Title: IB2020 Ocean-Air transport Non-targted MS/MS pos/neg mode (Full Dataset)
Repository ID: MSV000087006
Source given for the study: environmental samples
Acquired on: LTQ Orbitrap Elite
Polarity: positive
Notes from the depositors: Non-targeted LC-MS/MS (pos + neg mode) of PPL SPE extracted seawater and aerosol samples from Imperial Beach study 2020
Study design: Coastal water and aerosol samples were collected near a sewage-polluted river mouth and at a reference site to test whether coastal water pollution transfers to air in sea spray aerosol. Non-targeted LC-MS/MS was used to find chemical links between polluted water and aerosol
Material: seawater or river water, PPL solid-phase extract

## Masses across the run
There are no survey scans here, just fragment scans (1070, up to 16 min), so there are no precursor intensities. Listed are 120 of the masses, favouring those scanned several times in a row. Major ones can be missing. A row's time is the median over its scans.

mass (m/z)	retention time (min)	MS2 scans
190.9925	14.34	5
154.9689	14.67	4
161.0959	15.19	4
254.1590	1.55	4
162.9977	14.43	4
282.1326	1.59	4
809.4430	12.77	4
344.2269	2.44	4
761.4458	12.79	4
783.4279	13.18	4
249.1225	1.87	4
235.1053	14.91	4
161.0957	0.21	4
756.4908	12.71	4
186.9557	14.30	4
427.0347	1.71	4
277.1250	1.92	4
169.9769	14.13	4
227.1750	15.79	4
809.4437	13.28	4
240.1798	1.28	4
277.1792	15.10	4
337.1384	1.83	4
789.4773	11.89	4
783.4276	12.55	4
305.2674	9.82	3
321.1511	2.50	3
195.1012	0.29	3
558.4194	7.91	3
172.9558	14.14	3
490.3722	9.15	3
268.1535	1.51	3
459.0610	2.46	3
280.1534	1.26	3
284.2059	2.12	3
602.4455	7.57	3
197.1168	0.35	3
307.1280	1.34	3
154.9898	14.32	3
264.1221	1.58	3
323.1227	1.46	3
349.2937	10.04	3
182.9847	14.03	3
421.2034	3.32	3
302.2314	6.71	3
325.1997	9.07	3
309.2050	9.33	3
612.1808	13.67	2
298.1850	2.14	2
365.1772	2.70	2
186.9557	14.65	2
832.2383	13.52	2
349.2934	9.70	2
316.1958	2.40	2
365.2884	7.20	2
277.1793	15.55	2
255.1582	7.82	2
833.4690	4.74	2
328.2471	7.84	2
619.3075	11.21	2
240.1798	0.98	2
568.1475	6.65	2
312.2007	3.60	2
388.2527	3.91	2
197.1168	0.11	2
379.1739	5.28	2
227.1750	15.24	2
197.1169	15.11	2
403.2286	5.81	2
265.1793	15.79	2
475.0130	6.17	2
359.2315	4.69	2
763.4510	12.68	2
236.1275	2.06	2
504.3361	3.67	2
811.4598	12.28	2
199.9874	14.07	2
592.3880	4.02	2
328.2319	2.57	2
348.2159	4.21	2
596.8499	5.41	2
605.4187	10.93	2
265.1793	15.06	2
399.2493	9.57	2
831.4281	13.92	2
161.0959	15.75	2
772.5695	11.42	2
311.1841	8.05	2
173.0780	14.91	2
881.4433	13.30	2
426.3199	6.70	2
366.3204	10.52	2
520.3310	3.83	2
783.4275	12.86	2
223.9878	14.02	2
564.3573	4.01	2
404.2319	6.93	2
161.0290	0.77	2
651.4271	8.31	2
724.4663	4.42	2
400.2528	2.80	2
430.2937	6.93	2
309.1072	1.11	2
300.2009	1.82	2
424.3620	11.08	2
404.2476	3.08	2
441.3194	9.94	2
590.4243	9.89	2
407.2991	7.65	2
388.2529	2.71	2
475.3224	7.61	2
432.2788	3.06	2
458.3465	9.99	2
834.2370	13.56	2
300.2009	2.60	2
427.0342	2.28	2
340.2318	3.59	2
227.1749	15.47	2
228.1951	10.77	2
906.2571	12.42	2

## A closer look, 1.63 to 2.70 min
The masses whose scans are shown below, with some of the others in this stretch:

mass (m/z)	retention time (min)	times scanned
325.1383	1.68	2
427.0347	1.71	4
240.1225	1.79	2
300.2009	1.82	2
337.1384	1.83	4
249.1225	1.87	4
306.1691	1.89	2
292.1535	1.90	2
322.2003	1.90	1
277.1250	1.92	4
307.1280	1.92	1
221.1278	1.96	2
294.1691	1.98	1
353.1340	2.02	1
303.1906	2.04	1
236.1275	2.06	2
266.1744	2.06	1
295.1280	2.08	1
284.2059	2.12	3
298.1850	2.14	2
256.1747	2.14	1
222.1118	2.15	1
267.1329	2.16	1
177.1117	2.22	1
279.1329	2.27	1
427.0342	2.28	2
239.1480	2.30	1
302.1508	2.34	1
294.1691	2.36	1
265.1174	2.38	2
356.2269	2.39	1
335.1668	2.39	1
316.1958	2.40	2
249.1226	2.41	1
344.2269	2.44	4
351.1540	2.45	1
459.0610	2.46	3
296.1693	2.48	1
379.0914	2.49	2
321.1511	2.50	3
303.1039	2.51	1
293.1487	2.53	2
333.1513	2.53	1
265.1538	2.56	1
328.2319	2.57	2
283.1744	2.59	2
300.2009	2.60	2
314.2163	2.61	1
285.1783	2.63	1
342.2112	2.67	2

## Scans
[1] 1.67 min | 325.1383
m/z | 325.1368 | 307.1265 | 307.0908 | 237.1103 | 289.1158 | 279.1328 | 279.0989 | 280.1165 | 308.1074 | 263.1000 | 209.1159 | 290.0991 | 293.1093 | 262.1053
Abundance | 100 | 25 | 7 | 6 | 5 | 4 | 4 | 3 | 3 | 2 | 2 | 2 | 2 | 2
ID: Likely formula C15H20N2O6 ([M+H]+, ion C15H21N2O6+).
Fragment ions: 209.1159: C12H17O3+ | 237.1103: C13H17O4+ loss of C2H4N2O2 | 262.1053: C14H16NO4+ loss of CH5NO2 | 279.1328: C14H19N2O4+ loss of CH2O2 | 280.1165: C14H18NO5+ loss of CH3NO | 289.1158: C15H17N2O4+ loss of 2 H2O | 307.1265: C15H19N2O5+ loss of H2O | 325.1368: C15H21N2O6+ (precursor)

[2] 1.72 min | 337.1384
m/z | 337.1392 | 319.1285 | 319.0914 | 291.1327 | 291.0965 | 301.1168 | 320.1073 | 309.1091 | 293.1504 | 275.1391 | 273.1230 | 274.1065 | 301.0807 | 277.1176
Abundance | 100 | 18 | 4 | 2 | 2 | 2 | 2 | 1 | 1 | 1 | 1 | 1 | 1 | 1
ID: Tentative composition C16H21N2O6+.

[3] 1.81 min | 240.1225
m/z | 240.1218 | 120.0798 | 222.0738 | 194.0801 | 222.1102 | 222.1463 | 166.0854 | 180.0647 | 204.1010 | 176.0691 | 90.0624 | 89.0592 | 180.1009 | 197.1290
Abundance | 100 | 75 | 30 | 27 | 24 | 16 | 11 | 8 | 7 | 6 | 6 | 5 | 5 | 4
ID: Tentative composition C12H18NO4+.
Fragment ions: 89.0592: C4H9O2+ | 120.0798: C8H10N+ | 166.0854: C9H12NO2+ loss of C3H6O2 | 176.0691: C10H10NO2+ | 180.0647: C9H10NO3+ loss of C3H8O | 180.1009: C10H14NO2+ loss of C2H4O2 | 194.0801: C10H12NO3+ loss of C2H6O | 204.1010: C12H14NO2+ loss of 2 H2O | 222.1102: C12H16NO3+ loss of H2O | 240.1218: C12H18NO4+ (precursor)

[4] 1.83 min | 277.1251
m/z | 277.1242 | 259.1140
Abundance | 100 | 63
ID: Likely formula C10H22O7 ([M+Na]+, ion C10H22NaO7+).
Fragment ions: 259.1140: C10H20NaO6+ loss of H2O | 277.1242: C10H22NaO7+ (precursor)

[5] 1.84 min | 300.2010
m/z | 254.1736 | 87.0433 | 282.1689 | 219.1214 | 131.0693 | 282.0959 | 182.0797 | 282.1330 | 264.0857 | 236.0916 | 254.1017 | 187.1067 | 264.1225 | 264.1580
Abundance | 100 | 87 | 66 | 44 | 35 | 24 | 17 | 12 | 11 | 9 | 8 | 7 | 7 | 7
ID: Tentative composition C12H30NO7+. A better scan would help confirm this.

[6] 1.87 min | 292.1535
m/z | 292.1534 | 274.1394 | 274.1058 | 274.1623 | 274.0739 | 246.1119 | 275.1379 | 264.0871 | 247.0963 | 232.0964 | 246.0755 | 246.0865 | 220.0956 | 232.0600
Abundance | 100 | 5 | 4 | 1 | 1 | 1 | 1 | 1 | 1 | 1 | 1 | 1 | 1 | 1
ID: Tentative composition C16H22NO4+. A better scan would help confirm this.

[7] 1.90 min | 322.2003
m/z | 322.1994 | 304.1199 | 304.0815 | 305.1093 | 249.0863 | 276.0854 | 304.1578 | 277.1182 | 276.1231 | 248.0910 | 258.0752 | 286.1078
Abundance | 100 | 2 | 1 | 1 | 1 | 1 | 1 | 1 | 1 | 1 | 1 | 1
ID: Tentative composition C18H28NO4+. A better scan would help confirm this.

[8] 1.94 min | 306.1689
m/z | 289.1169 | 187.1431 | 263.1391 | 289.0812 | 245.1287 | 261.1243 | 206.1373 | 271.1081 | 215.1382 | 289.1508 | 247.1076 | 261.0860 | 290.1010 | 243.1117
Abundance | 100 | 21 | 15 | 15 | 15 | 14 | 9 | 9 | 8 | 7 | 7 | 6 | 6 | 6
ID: Tentative composition C17H24NO4+. A better scan would help confirm this. Much of the strong signal is not assigned to this ion.

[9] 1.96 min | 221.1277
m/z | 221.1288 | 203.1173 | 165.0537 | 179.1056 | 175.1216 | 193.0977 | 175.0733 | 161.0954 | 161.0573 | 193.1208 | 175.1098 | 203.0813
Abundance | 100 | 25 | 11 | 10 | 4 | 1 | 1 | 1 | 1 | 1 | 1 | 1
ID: Mass differences fit H2O to 203.1173, CH2O2 to 175.1216. No formula scored well. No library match.

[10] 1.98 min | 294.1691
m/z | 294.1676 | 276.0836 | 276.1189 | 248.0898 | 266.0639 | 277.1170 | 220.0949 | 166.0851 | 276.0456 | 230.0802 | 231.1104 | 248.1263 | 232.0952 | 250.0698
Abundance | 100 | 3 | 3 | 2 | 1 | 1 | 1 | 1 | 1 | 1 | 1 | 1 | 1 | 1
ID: Tentative composition C16H24NO4+. A better scan would help confirm this.

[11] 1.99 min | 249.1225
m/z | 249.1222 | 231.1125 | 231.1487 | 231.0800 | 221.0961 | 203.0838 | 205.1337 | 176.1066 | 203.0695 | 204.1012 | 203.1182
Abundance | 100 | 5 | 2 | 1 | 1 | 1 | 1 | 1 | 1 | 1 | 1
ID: Likely formula C13H16N2O3 ([M+H]+, ion C13H17N2O3+).

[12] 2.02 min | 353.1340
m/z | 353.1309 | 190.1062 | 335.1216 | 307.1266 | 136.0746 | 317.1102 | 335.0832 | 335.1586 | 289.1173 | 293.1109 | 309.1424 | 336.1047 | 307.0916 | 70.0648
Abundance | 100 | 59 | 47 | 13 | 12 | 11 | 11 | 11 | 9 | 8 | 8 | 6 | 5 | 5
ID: Mass differences fit H2O to 335.1216, CO2 to 309.1424, CH2O2 + H2O to 289.1173. Fragments with one fitting formula: 136.0746 C8H10NO+, 70.0648 C4H8N+. Possible markers: 136.0746 (tyrosine immonium). Ranked ion formulas (unconfirmed): C16H21N2O7+, score 0.44; C14H23ClN4NaO3+, score 0.18. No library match.

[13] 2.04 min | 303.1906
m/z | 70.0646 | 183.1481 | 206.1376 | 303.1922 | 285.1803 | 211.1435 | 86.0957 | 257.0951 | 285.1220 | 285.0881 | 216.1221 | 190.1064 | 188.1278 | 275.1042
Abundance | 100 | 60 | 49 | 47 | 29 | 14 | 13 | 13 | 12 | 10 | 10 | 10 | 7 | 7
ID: Likely formula C14H26N2O5 ([M+H]+, ion C14H27N2O5+).
Candidates for C14H26N2O5 [M+H]+, with the chance of each: CCC(C)C(NC(=O)C1CCCN1)C(=O)OCC(O)CO (in silico), p=0.16 | not listed, p=0.84
Fragment ions: 70.0646: C4H8N+ | 86.0957: C5H12N+ | 183.1481: C10H19N2O+ | 188.1278: C9H18NO3+ | 190.1064: C8H16NO4+ | 206.1376: C9H20NO4+ loss of C5H7NO | 211.1435: C11H19N2O2+ loss of C3H8O3 | 216.1221: C10H18NO4+ loss of C4H9NO | 303.1922: C14H27N2O5+ (precursor)

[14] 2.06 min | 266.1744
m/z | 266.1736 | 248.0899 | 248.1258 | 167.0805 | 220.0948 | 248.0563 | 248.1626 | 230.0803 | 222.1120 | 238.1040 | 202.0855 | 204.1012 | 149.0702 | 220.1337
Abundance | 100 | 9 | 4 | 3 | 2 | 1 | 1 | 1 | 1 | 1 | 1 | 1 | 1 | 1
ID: Tentative composition C15H24NO3+. A better scan would help confirm this.

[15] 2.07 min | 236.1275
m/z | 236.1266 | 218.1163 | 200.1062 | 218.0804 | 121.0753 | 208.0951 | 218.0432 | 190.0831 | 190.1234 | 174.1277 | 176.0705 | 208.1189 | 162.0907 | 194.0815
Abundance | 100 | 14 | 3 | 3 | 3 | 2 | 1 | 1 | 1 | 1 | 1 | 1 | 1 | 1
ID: The ion is C13H18NO3+. A better scan would help confirm this.
Fragment ions: 162.0907: C10H12NO+ loss of C3H6O2 | 176.0705: C10H10NO2+ loss of C3H8O | 200.1062: C13H14NO+ loss of 2 H2O | 208.0951: C11H14NO3+ loss of C2H4 | 218.1163: C13H16NO2+ loss of H2O | 236.1266: C13H18NO3+ (precursor)

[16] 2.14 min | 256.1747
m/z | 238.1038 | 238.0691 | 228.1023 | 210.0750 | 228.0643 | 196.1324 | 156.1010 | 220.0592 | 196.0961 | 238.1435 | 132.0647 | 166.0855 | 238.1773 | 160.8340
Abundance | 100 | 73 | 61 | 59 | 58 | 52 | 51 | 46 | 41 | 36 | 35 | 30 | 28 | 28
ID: Tentative composition C10H26NO6+. Another ion of the same compound would help confirm this.

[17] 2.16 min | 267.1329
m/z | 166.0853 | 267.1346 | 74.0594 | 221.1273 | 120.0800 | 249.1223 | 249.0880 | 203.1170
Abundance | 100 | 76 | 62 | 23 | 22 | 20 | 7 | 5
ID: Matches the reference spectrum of H-Thr-Phe-OH. Formula C13H18N2O4, ion [M+H]+, structure CC(O)C(N)C(=O)NC(Cc1ccccc1)C(=O)O.
Fragment ions: 74.0594: C3H8NO+ | 120.0800: C8H10N+ phenylalanine immonium | 166.0853: C9H12NO2+ (*NC(Cc1ccccc1)C(=O)O) | 203.1170: C12H15N2O+ loss of CH2O2 + H2O | 221.1273: C12H17N2O2+ loss of CH2O2 | 249.1223: C13H17N2O3+ loss of H2O | 267.1346: C13H19N2O4+ (precursor)

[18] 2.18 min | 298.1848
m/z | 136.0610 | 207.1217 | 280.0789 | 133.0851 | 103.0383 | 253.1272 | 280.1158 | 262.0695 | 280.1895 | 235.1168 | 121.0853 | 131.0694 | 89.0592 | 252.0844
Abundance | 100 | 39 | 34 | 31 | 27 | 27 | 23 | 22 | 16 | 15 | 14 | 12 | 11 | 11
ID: The ion is C12H28NO7+. A better scan would help confirm this.

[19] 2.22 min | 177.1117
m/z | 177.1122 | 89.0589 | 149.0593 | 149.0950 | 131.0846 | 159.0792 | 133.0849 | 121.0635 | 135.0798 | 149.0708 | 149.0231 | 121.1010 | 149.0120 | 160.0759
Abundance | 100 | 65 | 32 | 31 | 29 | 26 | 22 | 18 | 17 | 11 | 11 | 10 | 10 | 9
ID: The ion is C8H17O4+.

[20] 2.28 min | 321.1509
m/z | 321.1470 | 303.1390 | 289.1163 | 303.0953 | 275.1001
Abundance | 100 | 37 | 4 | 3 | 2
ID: Mass differences fit H2O to 303.1390. Ranked ion formulas (unconfirmed): C18H25O3S+, score 0.65. If right, neutral C18H24O3S, [M+H]+. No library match.

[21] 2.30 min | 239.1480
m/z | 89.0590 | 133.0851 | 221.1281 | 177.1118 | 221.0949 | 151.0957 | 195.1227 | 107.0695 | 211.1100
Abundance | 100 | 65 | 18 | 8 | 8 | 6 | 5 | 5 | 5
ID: Ranked ion formulas (unconfirmed): C10H23O6+, score 0.66. If right, neutral C10H22O6, [M+H]+. Under C10H23O6+: peaks explained: 177.1118 C8H17O4+, 151.0957 C6H15O4+, 133.0851 C6H13O3+, 107.0695 C4H11O3+, 89.0590 C4H9O2+. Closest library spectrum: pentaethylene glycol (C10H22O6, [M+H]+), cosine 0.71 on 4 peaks; too weak to name it.

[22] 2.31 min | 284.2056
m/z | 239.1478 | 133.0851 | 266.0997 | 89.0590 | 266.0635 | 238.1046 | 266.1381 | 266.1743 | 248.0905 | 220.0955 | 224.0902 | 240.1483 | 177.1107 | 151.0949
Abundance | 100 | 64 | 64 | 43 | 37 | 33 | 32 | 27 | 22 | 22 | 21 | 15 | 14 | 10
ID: Likely formula C12H26O6 ([M+NH4]+, ion C12H30NO6+).

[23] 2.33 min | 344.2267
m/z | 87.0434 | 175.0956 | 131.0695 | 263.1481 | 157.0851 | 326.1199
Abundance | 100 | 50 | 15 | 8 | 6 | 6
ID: Tentatively heptaethylene glycol, OCCOCCOCCOCCOCCOCCOCCO (C14H30O8, [M+NH4]+).
Candidates for C14H30O8 [M+NH4]+, with the chance of each: heptaethylene glycol, OCCOCCOCCOCCOCCOCCOCCO, p=0.66 | not listed, p=0.34
Fragment ions: 87.0434: C4H7O2+ | 131.0695: C6H11O3+ | 157.0851: C8H13O3+ | 175.0956: C8H15O4+ | 263.1481: C12H23O6+

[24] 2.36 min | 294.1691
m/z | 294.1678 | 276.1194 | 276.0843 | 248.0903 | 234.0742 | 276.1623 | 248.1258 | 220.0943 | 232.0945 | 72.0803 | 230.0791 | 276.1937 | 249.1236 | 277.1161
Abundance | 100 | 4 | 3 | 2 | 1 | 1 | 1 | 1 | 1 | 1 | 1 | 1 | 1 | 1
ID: Reads as metal adduct ion. A better scan would help confirm this.

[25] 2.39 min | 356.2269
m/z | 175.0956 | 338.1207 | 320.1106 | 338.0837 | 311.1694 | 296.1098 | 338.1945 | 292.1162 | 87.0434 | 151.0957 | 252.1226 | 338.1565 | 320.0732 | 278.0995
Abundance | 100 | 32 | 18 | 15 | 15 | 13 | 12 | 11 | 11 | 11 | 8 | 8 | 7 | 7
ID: Likely formula C15H30O8 ([M+NH4]+, ion C15H34NO8+). A better scan would help confirm this.
Candidates for C15H30O8 [M+NH4]+, with the chance of each: COCCOCCOCCOCCOCCOCCC(=O)OC, p=0.11 | not listed, p=0.89
Fragment ions: 87.0434: C4H7O2+ | 151.0957: C6H15O4+ | 175.0956: C8H15O4+

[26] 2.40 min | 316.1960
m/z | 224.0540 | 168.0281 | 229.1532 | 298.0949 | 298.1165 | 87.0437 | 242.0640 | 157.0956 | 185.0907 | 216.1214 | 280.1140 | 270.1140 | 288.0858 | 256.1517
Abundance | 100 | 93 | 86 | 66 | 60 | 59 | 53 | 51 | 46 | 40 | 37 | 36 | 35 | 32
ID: Fragments with one fitting formula: 87.0437 C4H7O2+. No formula scored well. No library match.

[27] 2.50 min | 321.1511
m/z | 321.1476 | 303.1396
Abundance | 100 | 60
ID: Mass differences fit H2O to 303.1396. Ranked ion formulas (unconfirmed): C18H25O3S+, score 0.68. If right, neutral C18H24O3S, [M+H]+. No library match.

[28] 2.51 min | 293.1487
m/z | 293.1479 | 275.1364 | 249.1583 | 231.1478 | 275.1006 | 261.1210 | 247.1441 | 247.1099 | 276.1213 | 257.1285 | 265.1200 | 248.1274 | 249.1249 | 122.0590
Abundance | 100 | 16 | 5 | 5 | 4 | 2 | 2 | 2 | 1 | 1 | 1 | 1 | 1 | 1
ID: The ion is C15H21N2O4+.

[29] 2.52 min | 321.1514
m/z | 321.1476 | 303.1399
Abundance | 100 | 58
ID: Tentative composition C17H22NO5+. What was isolated is the M+1 isotope of that ion.

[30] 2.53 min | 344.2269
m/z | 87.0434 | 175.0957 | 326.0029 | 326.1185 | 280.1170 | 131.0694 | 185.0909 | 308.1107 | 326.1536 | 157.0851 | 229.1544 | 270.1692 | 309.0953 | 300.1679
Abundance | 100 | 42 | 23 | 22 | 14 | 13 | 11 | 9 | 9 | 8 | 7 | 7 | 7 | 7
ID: Tentative composition C14H34NO8+.
Fragment ions: 87.0434: C4H7O2+ | 131.0694: C6H11O3+ | 157.0851: C8H13O3+ | 175.0957: C8H15O4+

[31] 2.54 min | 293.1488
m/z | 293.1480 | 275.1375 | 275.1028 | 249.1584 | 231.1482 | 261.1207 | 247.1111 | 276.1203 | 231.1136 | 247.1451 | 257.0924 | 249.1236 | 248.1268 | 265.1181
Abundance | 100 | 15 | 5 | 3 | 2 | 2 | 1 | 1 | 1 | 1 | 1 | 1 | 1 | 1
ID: Tentatively Epiderstatin, CC1CC(C)C(O)=NC1=CC(=O)CC1CC(=O)N=C(O)C1 (C15H20N2O4, [M+H]+).
Candidates for C15H20N2O4 [M+H]+, with the chance of each: Epiderstatin, CC1CC(C)C(O)=NC1=CC(=O)CC1CC(=O)N=C(O)C1, p=0.56 | CC1(C)CC(=N)C(=C(O)CC2CC(=O)NC(=O)C2)C(=O)C1, p=0.03 | not listed, p=0.41
Fragment ions: 231.1482: C14H19N2O+ loss of CH2O3 | 248.1268: C14H18NO3+ loss of CH3NO | 249.1584: C14H21N2O2+ loss of CO2 | 275.1375: C15H19N2O3+ loss of H2O | 293.1480: C15H21N2O4+ (precursor)

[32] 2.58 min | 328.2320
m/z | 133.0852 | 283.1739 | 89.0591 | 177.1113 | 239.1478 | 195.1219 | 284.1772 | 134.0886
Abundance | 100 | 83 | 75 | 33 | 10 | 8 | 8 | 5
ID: Tentatively CCOCCOCCOCCOCCOCCOCCO (C14H30O7, [M+NH4]+).
Candidates for C14H30O7 [M+NH4]+, with the chance of each: CCOCCOCCOCCOCCOCCOCCO, p=0.63 | not listed, p=0.37
Fragment ions: 89.0591: C4H9O2+ | 133.0852: C6H13O3+ | 177.1113: C8H17O4+ | 195.1219: C8H19O5+ | 239.1478: C10H23O6+ loss of C4H11NO | 283.1739: C12H27O7+ loss of C2H7N

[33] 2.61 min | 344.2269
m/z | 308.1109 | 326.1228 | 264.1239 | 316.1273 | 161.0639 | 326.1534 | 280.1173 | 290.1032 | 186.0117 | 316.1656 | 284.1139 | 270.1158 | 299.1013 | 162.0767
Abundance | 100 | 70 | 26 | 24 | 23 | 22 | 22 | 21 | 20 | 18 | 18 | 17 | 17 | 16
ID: Tentative composition C14H34NO8+. A better scan would help confirm this.

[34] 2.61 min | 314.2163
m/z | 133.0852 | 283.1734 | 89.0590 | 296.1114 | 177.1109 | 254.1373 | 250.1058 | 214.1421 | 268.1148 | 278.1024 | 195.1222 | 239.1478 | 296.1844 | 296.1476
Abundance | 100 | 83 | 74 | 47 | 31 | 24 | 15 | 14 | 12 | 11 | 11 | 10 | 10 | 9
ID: Likely formula C13H28O7 ([M+NH4]+, ion C13H32NO7+).
Candidates for C13H28O7 [M+NH4]+, with the chance of each: hexaethylene glycol monomethyl ether, COCCOCCOCCOCCOCCOCCO, p=0.34 | OCCCOCCOCCOCCOCCOCCO, p=0.07 | not listed, p=0.59
Fragment ions: 89.0590: C4H9O2+ | 133.0852: C6H13O3+ | 195.1222: C8H19O5+ | 214.1421: C11H20NO3+ | 239.1478: C10H23O6+ loss of C3H9NO | 283.1734: C12H27O7+ loss of CH5N

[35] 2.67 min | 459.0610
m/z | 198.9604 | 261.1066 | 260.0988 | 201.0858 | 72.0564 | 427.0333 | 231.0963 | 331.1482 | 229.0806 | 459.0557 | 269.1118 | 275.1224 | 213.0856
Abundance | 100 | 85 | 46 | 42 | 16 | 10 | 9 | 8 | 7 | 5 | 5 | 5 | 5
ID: Ranked ion formulas (unconfirmed): C18H20ClN2O8S+, score 0.32. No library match.

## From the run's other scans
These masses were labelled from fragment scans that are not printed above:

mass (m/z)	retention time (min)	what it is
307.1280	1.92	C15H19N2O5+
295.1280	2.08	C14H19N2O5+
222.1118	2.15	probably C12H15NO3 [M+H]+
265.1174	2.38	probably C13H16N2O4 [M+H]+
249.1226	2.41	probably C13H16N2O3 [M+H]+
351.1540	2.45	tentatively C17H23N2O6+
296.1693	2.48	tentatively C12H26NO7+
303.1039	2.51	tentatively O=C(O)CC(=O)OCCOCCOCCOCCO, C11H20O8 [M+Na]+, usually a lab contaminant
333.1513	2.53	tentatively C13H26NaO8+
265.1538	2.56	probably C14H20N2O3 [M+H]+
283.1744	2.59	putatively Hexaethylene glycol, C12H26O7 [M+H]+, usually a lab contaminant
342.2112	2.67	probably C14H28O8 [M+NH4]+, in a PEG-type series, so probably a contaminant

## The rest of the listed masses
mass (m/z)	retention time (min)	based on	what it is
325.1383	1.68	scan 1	probably C15H20N2O6 [M+H]+
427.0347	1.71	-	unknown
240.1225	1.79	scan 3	tentatively C12H18NO4+
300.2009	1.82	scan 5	tentatively C12H30NO7+, in a PEG-type series, so probably a contaminant
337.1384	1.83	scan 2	tentatively C16H21N2O6+
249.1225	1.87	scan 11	probably C13H16N2O3 [M+H]+
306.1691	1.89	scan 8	tentatively C17H24NO4+ (the spectrum may be mixed)
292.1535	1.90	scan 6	tentatively C16H22NO4+
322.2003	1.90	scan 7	tentatively C18H28NO4+
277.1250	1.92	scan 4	probably C10H22O7 [M+Na]+
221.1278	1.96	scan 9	unknown
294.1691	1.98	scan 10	tentatively C16H24NO4+
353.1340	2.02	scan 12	unknown
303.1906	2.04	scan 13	probably C14H26N2O5 [M+H]+
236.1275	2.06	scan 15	probably C13H18NO3+
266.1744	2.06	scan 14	tentatively C15H24NO3+
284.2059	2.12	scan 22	probably C12H26O6 [M+NH4]+, in a PEG-type series, so probably a contaminant
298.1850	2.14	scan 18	probably C12H28NO7+, in a PEG-type series, so probably a contaminant
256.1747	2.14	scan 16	tentatively C10H26NO6+, in a PEG-type series, so probably a contaminant
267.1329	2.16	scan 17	putatively H-Thr-Phe-OH, C13H18N2O4 [M+H]+
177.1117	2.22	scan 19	probably C8H17O4+
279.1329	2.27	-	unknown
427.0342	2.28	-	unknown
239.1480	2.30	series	likely an ethoxylated polymer, in a series with steps of C2H4O
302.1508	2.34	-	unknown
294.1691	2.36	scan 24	probably a metal adduct ion
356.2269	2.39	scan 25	probably C15H30O8 [M+NH4]+
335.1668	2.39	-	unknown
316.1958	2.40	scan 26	unknown
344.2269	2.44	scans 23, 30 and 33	tentatively heptaethylene glycol, C14H30O8 [M+NH4]+, usually a lab contaminant
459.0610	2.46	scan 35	unknown
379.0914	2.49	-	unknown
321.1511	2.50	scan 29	perhaps an isotope peak of C17H22NO5+
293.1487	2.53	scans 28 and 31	tentatively Epiderstatin, C15H20N2O4 [M+H]+
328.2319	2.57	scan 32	tentatively CCOCCOCCOCCOCCOCCOCCO, C14H30O7 [M+NH4]+, usually a lab contaminant
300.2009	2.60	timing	probably [M+NH4]+ of the molecule that gives 283.1744 (putatively Hexaethylene glycol), usually a lab contaminant
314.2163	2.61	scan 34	probably C13H28O7 [M+NH4]+
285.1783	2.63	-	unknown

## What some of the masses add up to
- At 2.59 min, 2 masses probably come from one molecule, putatively Hexaethylene glycol (C12H26O7), usually a lab contaminant: 283.1744 [M+H]+ and 300.2009 [M+NH4]+.